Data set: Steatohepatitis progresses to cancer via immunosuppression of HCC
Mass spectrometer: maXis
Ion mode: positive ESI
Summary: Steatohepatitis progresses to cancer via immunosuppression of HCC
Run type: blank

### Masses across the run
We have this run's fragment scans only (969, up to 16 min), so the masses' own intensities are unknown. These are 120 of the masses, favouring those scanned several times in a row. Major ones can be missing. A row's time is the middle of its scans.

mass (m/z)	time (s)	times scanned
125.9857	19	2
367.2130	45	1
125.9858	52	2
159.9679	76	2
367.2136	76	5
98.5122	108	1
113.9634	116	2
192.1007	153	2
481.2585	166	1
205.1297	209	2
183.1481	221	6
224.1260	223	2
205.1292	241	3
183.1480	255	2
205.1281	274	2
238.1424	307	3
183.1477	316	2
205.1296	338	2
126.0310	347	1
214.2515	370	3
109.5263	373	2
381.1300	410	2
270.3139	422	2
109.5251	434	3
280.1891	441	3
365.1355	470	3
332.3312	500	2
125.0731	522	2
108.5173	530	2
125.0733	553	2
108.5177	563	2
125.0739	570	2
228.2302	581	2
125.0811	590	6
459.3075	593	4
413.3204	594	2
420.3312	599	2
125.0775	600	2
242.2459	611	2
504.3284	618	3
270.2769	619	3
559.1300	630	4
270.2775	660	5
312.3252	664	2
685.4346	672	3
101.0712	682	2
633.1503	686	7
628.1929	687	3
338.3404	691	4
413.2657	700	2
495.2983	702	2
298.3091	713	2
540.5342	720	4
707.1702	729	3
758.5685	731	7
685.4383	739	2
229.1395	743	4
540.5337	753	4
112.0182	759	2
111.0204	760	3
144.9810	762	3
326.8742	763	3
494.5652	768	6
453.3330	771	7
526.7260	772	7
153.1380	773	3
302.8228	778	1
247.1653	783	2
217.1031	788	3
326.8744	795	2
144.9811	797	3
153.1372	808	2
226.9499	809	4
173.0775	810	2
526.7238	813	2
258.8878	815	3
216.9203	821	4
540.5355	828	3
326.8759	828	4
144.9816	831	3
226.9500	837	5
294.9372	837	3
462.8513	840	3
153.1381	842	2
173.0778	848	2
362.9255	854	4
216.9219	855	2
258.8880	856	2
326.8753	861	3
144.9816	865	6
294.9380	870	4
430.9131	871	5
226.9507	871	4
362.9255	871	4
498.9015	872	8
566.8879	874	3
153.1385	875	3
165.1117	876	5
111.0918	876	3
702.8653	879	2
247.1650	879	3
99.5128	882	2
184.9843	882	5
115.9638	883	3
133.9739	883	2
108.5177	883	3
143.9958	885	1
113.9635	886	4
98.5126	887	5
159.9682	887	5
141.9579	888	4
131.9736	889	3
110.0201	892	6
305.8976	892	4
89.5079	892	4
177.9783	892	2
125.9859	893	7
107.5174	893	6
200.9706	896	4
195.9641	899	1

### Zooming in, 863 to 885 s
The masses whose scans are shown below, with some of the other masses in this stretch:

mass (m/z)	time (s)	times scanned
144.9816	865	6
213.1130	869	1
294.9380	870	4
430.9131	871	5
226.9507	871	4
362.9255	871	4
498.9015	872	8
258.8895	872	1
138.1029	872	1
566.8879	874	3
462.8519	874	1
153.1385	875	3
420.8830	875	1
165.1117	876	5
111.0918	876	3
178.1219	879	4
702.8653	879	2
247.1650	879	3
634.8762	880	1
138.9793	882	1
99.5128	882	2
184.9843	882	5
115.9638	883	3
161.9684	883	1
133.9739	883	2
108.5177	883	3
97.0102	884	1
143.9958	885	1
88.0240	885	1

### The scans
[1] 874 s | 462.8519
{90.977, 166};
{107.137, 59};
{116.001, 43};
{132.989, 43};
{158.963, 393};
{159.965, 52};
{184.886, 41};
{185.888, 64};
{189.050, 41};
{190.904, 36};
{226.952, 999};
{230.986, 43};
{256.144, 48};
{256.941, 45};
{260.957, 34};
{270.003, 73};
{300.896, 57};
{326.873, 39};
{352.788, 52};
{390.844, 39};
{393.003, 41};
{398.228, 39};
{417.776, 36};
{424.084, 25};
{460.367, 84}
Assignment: Likely inorganic or metal-containing ion.

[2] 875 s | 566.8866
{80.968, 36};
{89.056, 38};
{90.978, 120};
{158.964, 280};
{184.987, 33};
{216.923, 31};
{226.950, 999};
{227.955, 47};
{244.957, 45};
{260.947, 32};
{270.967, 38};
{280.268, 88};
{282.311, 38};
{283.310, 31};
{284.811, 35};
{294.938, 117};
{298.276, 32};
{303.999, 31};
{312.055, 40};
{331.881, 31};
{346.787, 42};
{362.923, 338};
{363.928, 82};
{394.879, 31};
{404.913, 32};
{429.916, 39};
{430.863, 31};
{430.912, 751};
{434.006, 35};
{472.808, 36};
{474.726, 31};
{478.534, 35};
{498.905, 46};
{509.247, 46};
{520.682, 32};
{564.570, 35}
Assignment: Likely salt cluster ion.

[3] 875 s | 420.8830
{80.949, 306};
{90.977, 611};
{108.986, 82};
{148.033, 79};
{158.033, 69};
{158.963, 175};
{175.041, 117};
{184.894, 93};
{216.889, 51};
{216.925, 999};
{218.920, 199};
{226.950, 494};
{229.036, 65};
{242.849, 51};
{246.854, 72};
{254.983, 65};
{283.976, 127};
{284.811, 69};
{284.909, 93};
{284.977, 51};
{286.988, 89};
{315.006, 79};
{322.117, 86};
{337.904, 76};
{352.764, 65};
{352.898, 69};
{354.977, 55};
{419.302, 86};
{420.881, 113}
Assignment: Likely inorganic or metal-containing ion.

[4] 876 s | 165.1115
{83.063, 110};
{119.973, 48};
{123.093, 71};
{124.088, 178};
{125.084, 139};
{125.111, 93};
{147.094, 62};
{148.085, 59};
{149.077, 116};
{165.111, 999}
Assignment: Ion formula probably C8H13N4+. A better scan would help confirm this.

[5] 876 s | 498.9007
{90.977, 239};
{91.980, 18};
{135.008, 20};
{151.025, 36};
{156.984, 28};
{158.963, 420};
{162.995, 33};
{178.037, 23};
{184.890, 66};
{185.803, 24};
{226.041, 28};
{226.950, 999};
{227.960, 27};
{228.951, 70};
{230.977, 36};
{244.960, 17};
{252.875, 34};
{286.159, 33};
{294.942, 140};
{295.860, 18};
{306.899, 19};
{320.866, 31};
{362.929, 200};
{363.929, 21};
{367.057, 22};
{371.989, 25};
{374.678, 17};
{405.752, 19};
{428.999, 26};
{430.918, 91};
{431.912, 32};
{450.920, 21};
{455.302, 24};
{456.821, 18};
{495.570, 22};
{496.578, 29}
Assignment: Likely salt cluster ion.

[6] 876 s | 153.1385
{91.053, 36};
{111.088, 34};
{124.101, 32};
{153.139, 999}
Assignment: Ion formula probably C9H17N2+.

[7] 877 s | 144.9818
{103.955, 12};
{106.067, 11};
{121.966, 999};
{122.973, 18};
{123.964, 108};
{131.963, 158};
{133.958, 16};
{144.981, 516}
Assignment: Likely inorganic or metal-containing ion.

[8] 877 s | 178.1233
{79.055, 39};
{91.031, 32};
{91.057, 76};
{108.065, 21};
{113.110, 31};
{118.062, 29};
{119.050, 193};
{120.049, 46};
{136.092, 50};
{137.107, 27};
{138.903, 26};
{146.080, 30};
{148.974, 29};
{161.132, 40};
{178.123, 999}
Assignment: Ion formula probably C11H16NO+.

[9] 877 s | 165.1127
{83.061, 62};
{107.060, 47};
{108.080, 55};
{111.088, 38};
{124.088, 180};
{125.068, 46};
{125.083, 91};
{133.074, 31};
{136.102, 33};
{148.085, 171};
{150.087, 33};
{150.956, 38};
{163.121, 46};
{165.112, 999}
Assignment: Ion formula C8H13N4+; adduct and structure open.
Peaks:
  83.061: C4H7N2+ (C4H6N2 lost)
  107.060: C6H7N2+ (C2H6N2 lost)
  108.080: C7H10N+ (CH3N3 lost)
  124.088: C6H10N3+ (C2H3N lost)
  125.083: C5H9N4+ (C3H4 lost)
  148.085: C8H10N3+ (NH3 lost)
  165.112: precursor

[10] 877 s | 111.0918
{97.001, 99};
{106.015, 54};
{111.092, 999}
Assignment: Ion formula C6H11N2+; adduct and structure open. A better scan would help confirm this.

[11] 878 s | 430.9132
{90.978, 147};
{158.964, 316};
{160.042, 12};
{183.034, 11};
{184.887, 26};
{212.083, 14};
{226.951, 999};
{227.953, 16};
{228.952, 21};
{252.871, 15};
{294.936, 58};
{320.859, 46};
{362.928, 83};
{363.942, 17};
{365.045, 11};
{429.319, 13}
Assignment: Likely salt cluster ion.

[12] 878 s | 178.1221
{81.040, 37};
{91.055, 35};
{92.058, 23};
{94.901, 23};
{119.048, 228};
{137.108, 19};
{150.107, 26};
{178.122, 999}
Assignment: Ion formula C11H16NO+; adduct and structure open.
Peaks:
  91.055: C7H7+ (C4H9NO lost)
  119.048: C8H7O+ (C3H9N lost)
  178.122: precursor

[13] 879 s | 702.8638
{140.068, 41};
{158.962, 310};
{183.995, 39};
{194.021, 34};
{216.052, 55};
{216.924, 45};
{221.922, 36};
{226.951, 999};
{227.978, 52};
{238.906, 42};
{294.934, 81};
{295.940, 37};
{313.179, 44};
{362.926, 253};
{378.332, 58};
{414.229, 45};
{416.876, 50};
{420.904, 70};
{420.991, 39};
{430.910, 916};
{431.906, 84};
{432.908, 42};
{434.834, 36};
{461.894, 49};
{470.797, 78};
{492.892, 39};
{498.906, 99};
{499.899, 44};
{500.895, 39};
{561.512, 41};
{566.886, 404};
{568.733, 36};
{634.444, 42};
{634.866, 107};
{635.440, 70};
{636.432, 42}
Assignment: Likely salt cluster ion.

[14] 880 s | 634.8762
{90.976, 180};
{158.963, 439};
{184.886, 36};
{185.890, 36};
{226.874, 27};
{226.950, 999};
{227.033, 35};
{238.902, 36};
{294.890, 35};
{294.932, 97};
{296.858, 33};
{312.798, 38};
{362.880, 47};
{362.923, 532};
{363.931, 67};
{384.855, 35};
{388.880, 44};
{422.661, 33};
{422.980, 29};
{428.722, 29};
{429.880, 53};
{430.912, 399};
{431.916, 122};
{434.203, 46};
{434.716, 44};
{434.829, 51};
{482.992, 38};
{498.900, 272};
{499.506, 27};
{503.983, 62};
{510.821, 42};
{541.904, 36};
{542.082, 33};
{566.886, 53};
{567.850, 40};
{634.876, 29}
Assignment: Likely salt cluster ion.

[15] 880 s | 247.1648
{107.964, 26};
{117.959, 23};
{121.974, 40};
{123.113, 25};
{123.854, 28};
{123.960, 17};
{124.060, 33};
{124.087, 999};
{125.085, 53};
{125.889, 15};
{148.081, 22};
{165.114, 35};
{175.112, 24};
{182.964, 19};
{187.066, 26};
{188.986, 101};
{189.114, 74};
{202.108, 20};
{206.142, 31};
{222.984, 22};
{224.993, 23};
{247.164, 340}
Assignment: Ion formula C12H19N6+; adduct and structure open. A better scan would help confirm this.
Peaks:
  124.087: C6H10N3+
  189.114: C10H13N4+ (C2H6N2 lost)
  247.164: precursor

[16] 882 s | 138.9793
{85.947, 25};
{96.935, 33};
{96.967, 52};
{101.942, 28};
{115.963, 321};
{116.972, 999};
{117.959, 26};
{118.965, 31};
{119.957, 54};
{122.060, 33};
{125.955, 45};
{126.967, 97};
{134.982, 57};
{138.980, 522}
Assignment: Likely inorganic or metal-containing ion.

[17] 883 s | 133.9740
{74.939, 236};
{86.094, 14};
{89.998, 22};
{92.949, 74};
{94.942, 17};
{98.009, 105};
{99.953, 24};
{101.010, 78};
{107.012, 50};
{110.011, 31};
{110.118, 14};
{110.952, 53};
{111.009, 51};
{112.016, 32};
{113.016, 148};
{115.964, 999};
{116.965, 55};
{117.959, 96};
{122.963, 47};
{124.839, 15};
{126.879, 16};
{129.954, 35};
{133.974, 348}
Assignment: Likely inorganic or metal-containing ion.

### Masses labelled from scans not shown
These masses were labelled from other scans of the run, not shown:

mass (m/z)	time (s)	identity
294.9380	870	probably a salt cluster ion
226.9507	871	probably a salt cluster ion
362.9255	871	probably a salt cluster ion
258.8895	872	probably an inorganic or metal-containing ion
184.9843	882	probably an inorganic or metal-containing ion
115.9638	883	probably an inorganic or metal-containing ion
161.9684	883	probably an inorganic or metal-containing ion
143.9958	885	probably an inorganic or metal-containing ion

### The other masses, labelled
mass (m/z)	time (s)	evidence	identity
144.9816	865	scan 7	probably an inorganic or metal-containing ion
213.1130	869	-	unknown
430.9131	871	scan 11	probably a salt cluster ion
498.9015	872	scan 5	probably a salt cluster ion
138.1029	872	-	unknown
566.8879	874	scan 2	probably a salt cluster ion
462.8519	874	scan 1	probably an inorganic or metal-containing ion
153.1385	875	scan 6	tentatively C9H17N2+
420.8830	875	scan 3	probably an inorganic or metal-containing ion
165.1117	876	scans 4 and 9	tentatively C8H13N4+
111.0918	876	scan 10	probably C6H11N2+
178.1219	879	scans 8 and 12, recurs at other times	tentatively C11H16NO+ (perhaps background, or a peak's tail)
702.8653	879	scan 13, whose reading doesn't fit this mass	unknown
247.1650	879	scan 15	probably C12H19N6+
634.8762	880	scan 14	probably a salt cluster ion
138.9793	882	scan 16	probably an inorganic or metal-containing ion
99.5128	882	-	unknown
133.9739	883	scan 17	probably an inorganic or metal-containing ion
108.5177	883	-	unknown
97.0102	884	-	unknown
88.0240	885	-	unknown